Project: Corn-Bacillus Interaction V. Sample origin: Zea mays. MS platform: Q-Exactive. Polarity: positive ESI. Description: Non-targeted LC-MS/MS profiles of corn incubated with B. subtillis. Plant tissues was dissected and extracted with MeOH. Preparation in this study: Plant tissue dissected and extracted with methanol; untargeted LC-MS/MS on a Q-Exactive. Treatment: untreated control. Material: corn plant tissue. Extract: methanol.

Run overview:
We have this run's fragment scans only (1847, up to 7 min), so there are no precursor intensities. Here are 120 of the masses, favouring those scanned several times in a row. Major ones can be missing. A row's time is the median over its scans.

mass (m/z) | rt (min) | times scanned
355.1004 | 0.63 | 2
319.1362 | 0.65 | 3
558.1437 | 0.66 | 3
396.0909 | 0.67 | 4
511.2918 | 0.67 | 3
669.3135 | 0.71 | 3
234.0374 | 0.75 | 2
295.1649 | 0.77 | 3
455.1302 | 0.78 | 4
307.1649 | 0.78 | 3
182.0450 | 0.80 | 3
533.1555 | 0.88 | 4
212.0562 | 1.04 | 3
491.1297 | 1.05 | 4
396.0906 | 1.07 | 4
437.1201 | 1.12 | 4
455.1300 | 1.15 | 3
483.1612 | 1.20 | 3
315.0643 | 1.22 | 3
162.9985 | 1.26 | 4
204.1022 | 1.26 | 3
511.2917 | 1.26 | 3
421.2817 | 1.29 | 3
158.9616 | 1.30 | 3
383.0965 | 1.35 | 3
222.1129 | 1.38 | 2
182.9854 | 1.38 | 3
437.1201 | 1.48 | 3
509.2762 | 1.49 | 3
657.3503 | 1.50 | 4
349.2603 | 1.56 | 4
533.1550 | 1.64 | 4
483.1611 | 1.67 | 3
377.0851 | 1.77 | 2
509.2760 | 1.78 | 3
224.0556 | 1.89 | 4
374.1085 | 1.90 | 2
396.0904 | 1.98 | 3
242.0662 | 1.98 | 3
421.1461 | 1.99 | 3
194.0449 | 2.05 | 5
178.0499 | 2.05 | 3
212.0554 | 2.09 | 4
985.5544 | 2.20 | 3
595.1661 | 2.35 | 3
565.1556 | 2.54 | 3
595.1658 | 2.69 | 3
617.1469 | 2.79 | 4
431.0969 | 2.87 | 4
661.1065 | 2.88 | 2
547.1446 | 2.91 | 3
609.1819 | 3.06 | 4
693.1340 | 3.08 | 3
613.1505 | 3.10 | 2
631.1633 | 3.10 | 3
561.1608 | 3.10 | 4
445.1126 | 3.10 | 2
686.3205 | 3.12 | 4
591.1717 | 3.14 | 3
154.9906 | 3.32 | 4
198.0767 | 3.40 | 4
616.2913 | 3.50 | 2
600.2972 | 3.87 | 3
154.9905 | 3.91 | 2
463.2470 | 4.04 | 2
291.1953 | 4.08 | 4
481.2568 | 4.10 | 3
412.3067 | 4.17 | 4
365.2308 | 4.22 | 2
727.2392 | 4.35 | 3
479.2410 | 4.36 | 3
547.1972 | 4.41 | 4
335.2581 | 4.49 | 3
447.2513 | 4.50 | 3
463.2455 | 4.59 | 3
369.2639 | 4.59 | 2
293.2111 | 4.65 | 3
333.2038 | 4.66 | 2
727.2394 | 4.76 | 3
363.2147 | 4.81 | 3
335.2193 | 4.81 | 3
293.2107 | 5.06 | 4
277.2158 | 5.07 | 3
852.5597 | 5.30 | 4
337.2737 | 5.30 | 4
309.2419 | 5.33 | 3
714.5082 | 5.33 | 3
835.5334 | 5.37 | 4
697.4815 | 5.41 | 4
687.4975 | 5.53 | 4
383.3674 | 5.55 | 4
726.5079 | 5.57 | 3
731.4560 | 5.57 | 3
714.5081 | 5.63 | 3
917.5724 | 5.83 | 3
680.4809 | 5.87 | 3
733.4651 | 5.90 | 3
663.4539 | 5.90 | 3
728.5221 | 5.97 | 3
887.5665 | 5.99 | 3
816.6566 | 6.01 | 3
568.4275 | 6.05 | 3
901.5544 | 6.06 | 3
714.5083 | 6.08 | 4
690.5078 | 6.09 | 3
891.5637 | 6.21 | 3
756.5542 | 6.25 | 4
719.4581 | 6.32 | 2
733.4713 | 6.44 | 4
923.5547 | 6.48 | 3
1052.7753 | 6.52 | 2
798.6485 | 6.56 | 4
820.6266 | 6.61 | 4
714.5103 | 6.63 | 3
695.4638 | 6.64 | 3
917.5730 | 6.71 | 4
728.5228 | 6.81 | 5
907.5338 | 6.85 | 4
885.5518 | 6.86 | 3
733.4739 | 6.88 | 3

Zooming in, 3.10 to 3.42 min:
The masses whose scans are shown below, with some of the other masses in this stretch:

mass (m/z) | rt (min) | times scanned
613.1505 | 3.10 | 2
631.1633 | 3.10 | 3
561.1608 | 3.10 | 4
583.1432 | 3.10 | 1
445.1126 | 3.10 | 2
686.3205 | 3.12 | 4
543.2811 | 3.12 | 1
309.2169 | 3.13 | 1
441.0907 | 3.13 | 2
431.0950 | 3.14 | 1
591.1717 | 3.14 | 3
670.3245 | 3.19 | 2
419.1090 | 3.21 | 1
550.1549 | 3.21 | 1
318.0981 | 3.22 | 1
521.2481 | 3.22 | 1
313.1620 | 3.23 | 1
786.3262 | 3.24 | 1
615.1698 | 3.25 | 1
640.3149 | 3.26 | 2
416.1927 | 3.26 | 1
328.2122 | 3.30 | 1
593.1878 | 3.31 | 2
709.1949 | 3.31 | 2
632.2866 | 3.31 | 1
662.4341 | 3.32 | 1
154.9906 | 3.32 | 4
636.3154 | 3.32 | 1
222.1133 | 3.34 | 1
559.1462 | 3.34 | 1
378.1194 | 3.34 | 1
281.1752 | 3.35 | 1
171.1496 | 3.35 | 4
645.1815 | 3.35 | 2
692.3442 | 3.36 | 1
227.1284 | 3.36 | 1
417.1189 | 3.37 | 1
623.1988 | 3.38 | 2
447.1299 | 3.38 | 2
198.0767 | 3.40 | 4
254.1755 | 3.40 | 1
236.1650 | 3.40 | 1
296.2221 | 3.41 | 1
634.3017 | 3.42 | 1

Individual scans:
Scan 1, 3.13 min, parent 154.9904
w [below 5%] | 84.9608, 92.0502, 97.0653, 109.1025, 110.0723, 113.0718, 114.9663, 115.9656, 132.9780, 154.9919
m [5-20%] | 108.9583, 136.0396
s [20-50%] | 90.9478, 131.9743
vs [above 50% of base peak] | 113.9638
Reads as inorganic or metal-containing ion.

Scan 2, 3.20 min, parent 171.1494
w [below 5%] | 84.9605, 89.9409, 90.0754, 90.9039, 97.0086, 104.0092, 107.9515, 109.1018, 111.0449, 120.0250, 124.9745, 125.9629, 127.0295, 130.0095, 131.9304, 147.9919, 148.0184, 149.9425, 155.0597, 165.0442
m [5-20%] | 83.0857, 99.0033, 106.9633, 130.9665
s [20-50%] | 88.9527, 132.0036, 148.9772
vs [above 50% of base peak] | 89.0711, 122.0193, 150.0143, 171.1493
Ion formula probably C9H19N2O+. This spectrum alone may not be enough to confirm it. Some main peaks are unassigned, so the spectrum may be mixed.

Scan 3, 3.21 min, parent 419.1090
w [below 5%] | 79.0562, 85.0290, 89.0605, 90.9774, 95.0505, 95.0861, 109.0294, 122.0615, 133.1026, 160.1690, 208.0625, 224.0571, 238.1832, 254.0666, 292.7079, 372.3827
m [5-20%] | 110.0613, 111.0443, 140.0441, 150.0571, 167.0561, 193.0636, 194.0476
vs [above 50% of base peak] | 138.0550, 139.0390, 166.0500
Fragments with one fitting formula: 139.0390 C7H7O3+, 138.0550 C7H8NO2+, 111.0443 C6H7O2+.

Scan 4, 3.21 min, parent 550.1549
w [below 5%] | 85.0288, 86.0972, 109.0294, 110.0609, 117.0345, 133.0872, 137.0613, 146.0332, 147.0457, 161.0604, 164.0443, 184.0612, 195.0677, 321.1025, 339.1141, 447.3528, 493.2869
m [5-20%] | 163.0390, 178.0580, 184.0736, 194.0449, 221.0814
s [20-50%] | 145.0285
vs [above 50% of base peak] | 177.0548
C25H28NO13+; most likely C25H27NO13 as [M+H]+. No structure assigned. Class: Cinnamic acids and derivatives.
Peak assignments:
- 145.0285 C9H5O2+
- 163.0390 C9H7O3+
- 177.0548 C10H9O3+
- 194.0449 C9H8NO4+
- 221.0814 C12H13O4+

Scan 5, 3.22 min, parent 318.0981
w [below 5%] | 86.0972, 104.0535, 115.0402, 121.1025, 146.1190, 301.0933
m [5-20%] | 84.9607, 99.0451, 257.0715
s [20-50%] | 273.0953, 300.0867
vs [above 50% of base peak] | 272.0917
Losses from the precursor: H2O to 300.0867, CH2O2 to 272.0917.

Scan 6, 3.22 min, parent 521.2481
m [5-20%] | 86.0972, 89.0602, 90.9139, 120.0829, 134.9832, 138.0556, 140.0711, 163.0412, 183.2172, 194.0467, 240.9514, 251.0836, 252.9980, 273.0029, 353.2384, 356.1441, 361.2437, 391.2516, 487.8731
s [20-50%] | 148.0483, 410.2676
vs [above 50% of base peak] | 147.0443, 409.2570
Fragments with one fitting formula: 140.0711 C7H10NO2+, 138.0556 C7H8NO2+, 89.0602 C4H9O2+, 86.0972 C5H12N+.

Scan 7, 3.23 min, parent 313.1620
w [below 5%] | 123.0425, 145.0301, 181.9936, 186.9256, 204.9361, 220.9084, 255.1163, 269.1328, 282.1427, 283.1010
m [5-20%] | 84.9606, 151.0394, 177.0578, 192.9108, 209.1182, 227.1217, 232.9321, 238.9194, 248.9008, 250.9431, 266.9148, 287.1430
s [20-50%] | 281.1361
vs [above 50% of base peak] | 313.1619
C14H26NaO6+; most likely C14H26O6 as [M+Na]+. No structure assigned.

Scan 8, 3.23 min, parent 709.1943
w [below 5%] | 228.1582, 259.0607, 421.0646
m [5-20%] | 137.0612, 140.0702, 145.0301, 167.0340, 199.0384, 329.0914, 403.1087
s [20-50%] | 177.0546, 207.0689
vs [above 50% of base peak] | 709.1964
C30H38NaO18+; most likely C30H38O18 as [M+Na]+. No structure assigned. Class: Carboxylic acids and derivatives. This scan alone may not settle the call.
Peak assignments:
- 167.0340 C8H7O4+
- 177.0546 C10H9O3+
- 199.0384 C12H7O3+
- 259.0607 C14H11O5+
- 403.1087 C13H23O14+
- 709.1964 C30H38NaO18+ (precursor)

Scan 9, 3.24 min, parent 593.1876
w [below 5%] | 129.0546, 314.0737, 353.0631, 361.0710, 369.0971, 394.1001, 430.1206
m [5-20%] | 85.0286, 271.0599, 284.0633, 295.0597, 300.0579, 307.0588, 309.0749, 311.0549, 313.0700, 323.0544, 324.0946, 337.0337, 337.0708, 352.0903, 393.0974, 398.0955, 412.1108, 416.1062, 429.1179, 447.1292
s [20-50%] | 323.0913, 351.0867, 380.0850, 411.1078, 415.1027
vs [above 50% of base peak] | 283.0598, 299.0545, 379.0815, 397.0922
C28H33O14+; most likely C28H32O14 as [M+H]+. No structure assigned.
Peak assignments:
- 85.0286 C4H5O2+
- 129.0546 C6H9O3+
- 271.0599 C15H11O5+
- 283.0598 C16H11O5+
- 295.0597 C17H11O5+
- 299.0545 C16H11O6+
- 309.0749 C18H13O5+
- 311.0549 C17H11O6+
- 313.0700 C17H13O6+
- 323.0544 C18H11O6+
- 323.0913 C19H15O5+
- 337.0708 C19H13O6+
- 351.0867 C20H15O6+
- 369.0971 C20H17O7+
- 397.0922 C21H17O8+
- 411.1078 C22H19O8+
- 415.1027 C21H19O9+
- 429.1179 C22H21O9+
- 447.1292 C22H23O10+

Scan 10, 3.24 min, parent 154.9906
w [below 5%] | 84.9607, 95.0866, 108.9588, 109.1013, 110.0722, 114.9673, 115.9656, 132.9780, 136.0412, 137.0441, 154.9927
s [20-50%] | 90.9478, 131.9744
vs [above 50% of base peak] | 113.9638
Reads as inorganic or metal-containing ion.

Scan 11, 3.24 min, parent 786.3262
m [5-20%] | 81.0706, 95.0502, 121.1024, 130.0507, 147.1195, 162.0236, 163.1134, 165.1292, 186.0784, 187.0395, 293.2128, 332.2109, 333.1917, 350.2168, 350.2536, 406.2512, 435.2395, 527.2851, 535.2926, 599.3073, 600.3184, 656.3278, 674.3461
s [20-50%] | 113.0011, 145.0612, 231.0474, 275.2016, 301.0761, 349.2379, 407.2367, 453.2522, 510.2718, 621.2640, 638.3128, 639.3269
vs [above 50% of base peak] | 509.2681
Fragments with one fitting formula: 145.0612 C5H9N2O3+, 130.0507 C5H8NO3+, 81.0706 C6H9+.

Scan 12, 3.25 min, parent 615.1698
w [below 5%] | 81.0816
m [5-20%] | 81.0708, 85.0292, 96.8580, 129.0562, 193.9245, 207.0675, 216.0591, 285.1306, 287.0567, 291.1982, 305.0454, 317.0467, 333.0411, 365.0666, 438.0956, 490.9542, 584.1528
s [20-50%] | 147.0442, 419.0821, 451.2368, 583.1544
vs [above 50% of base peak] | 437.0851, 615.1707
Appears at about the same time as scan 9, and the two masses fit one molecule, C28H32O14, as [M+H]+ there and [M+Na]+ here. That would make the ion C28H32NaO14+.
Peak assignments:
- 81.0708 C6H9+
- 85.0292 C4H5O2+
- 147.0442 C9H7O2+
- 285.1306 C12H22NaO6+
- 317.0467 C10H14NaO10+
- 365.0666 C20H13O7+
- 419.0821 C16H19O13+
- 437.0851 C21H18NaO9+
- 584.1528 C27H29NaO13+•
- 615.1707 C28H32NaO14+ (precursor)

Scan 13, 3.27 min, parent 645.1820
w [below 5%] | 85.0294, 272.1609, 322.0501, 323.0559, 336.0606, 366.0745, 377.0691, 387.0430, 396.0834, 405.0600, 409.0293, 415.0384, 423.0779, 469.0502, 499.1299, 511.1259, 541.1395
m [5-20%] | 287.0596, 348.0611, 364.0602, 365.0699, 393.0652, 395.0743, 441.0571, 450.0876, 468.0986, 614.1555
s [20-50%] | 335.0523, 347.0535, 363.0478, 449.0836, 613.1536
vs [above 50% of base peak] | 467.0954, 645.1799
C29H34NaO15+; most likely C29H34O15 as [M+Na]+. No structure assigned. Class: Flavonoids.
Peak assignments:
- 323.0559 C18H11O6+
- 335.0523 C17H12NaO6+
- 347.0535 C18H12NaO6+
- 363.0478 C18H12NaO7+
- 365.0699 C11H18NaO12+
- 395.0743 C19H16NaO8+
- 449.0836 C22H18NaO9+
- 467.0954 C22H20NaO10+
- 613.1536 C28H30NaO14+
- 645.1799 C29H34NaO15+ (precursor)

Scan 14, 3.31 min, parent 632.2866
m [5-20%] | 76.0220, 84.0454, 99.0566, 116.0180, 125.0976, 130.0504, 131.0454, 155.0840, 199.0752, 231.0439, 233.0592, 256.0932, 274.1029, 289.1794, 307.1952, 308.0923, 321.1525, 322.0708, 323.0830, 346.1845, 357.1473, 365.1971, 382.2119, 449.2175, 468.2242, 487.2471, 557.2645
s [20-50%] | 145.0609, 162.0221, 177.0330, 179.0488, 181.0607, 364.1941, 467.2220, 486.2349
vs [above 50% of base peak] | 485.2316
C28H46N3O11S+; most likely C28H45N3O11S as [M+H]+. No structure assigned. Class: Carboxylic acids and derivatives. This scan alone may not settle the call.
Peak assignments:
- 76.0220 C2H6NS+
- 84.0454 C4H6NO+
- 130.0504 C5H8NO3+
- 131.0454 C4H7N2O3+
- 145.0609 C5H9N2O3+
- 162.0221 C5H8NO3S+
- 181.0607 C8H9N2O3+
- 256.0932 C10H14N3O5+
- 274.1029 C10H16N3O6+
- 289.1794 C18H25O3+
- 307.1952 C15H31O4S+
- 321.1525 C18H25O3S+
- 323.0830 C21H11N2O2+
- 346.1845 C20H28NO2S+
- 357.1473 C16H25N2O5S+
- 364.1941 C20H30NO3S+
- 485.2316 C23H37N2O7S+
- 487.2471 C23H39N2O7S+

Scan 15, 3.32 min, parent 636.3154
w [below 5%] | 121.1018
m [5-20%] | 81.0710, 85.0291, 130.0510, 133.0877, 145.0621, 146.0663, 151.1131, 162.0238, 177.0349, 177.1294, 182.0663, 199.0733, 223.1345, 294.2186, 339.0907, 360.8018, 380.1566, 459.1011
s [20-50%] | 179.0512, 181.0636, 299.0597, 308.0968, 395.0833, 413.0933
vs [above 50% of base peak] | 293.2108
C28H50N3O11S+; most likely C28H49N3O11S as [M+H]+. No structure assigned. Class: Carboxylic acids and derivatives. This scan alone may not settle the call.
Peak assignments:
- 85.0291 C4H5O2+
- 121.1018 C9H13+
- 177.0349 C8H7N3S+•
- 179.0512 C8H9N3S+•
- 293.2108 C18H29O3+
- 294.2186 C16H28N3O2+
- 308.0968 C11H18NO9+
- 380.1566 C15H26NO10+

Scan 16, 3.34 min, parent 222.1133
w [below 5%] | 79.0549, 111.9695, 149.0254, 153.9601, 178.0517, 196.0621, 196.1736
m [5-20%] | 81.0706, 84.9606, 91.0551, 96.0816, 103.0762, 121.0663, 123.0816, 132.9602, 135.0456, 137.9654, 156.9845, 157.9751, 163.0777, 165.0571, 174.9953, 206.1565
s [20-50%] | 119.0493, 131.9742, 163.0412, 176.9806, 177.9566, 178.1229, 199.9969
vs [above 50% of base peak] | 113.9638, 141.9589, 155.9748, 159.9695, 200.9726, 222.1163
Losses from the precursor: CO2 to 178.1229. Fragments with one fitting formula: 96.0816 C6H10N+, 81.0706 C6H9+.

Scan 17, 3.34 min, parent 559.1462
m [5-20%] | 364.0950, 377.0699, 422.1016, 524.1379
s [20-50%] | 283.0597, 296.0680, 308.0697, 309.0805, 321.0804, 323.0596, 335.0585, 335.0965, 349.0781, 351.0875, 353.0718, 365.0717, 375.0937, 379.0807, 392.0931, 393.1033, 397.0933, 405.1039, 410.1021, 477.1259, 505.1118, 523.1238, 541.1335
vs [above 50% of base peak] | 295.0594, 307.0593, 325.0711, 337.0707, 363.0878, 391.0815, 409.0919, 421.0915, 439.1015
Ion formula probably C27H27O13+.
Peak assignments:
- 283.0597 C16H11O5+
- 295.0594 C17H11O5+
- 296.0680 C17H12O5+•
- 307.0593 C18H11O5+
- 309.0805 C11H17O10+
- 321.0804 C12H17O10+
- 323.0596 C11H15O11+
- 325.0711 C18H13O6+
- 335.0965 C13H19O10+
- 337.0707 C19H13O6+
- 349.0781 C13H17O11+
- 351.0875 C20H15O6+
- 353.0718 C12H17O12+
- 363.0878 C21H15O6+
- 364.0950 C21H16O6+•
- 365.0717 C13H17O12+
- 375.0937 C15H19O11+
- 377.0699 C14H17O12+
- 379.0807 C21H15O7+
- 391.0815 C22H15O7+
- 393.1033 C15H21O12+
- 397.0933 C21H17O8+
- 405.1039 C16H21O12+
- 409.0919 C22H17O8+
- 421.0915 C23H17O8+
- 422.1016 C23H18O8+•
- 439.1015 C23H19O9+
- 505.1118 C27H21O10+
- 523.1238 C27H23O11+
- 541.1335 C27H25O12+
Structure candidates for C27H30O15 [M+H-2H2O]+, most likely first:
- Vicenin 2, O=c1cc(-c2ccc(O)cc2)oc2c(C3OC(CO)C(O)C(O)C3O)c(O)c(C3OC(CO)C(O)C(O)C3O)c(O)c12, p=8%
- O=c1c(-c2ccc(O)cc2)coc2c(C3OC(CO)C(O)C(O)C3O)c(O)c(C3OC(CO)C(O)C(O)C3O)c(O)c12, p=7%
- other, p=85%

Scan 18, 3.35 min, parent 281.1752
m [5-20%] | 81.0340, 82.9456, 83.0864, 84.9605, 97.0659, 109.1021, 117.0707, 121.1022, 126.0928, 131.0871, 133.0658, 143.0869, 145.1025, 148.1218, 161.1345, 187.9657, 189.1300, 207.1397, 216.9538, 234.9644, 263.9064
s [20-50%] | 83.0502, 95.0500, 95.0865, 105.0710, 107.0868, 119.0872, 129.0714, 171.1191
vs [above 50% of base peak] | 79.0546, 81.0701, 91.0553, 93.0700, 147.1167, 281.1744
The ion is C16H25O4+. This scan alone may not settle the call.
Peak assignments:
- 79.0546 C6H7+
- 81.0340 C5H5O+
- 81.0701 C6H9+
- 83.0502 C5H7O+
- 83.0864 C6H11+
- 91.0553 C7H7+
- 93.0700 C7H9+
- 95.0500 C6H7O+
- 95.0865 C7H11+
- 109.1021 C8H13+
- 117.0707 C9H9+
- 121.1022 C9H13+
- 133.0658 C9H9O+
- 147.1167 C11H15+
- 281.1744 C16H25O4+ (precursor)
Structure candidates for C16H24O4 [M+H]+, most likely first:
- CC1CCCC=CC2CC(O)CC2C(O)C=CC(=O)O1, p=23%
- methyl 13-methoxy-6-oxotetradeca-7,9,11-trienoate, COC(=O)CCCCC(=O)C=CC=CC=CC(C)OC, p=8%
- 14-methoxy-7-oxopentadeca-8,10,12-trienoic acid, COC(C)C=CC=CC=CC(=O)CCCCCC(=O)O, p=3%
- other, p=66%

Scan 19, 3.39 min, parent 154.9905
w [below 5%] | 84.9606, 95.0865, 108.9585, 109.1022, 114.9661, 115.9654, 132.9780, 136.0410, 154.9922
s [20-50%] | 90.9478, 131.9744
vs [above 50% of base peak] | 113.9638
Reads as inorganic or metal-containing ion.

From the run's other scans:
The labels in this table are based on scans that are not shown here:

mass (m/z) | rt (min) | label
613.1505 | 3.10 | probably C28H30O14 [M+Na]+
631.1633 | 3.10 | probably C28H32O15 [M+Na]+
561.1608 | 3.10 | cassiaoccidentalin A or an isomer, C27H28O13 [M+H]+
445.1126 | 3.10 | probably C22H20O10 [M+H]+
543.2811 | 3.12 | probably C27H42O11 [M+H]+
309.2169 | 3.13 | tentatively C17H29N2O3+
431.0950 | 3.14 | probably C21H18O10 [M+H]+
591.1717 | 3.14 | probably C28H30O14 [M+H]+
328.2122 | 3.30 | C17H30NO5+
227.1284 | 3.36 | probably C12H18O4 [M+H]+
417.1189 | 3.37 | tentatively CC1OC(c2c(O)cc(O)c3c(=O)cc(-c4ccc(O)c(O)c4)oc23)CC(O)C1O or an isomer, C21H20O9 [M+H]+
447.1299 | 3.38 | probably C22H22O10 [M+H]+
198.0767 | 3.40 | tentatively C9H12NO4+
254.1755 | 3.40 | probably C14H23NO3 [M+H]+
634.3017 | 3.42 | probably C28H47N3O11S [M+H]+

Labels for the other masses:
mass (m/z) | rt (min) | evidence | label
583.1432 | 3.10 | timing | probably [M+Na]+ of the molecule that gives 561.1608 (cassiaoccidentalin A or an isomer)
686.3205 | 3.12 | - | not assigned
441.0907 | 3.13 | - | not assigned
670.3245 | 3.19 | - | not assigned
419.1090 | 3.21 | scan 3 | not assigned
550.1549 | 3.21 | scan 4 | probably C25H27NO13 [M+H]+
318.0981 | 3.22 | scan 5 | not assigned
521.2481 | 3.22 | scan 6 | not assigned
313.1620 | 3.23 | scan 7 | probably C14H26O6 [M+Na]+
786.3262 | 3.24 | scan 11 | not assigned
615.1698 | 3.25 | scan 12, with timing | probably [M+Na]+ of the molecule that gives 593.1878 (C28H32O14)
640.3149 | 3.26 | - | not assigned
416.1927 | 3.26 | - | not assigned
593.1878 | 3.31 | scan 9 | probably C28H32O14 [M+H]+
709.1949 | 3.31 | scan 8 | probably C30H38O18 [M+Na]+
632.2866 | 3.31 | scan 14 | probably C28H45N3O11S [M+H]+
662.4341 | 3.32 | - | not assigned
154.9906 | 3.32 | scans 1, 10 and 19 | probably an inorganic or metal-containing ion
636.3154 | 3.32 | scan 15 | probably C28H49N3O11S [M+H]+
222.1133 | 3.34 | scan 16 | not assigned
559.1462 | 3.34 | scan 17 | tentatively C27H27O13+
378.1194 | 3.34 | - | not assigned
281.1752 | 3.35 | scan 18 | probably C16H25O4+
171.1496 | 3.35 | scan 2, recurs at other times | tentatively C9H19N2O+ (the spectrum may be mixed) (perhaps background, or a peak's tail)
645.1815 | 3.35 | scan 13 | probably C29H34O15 [M+Na]+
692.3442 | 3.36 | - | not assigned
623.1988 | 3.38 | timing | probably [M+H]+ of the molecule that gives 645.1815 (C29H34O15)
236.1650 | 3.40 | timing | probably [M+H-H2O]+ of the molecule that gives 254.1755 (C14H23NO3)
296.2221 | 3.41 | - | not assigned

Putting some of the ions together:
- At 3.10 min, 2 masses probably come from one molecule, cassiaoccidentalin A or an isomer (C27H28O13): 561.1608 [M+H]+ and 583.1432 [M+Na]+.
- At 3.31 min, 2 masses probably come from one molecule, C28H32O14: 593.1878 [M+H]+ and 615.1698 [M+Na]+.
- At 3.35 min, 2 masses probably come from one molecule, C29H34O15: 645.1815 [M+Na]+ and 623.1988 [M+H]+.
- At 3.40 min, 2 masses probably come from one molecule, C14H23NO3: 254.1755 [M+H]+ and 236.1650 [M+H-H2O]+.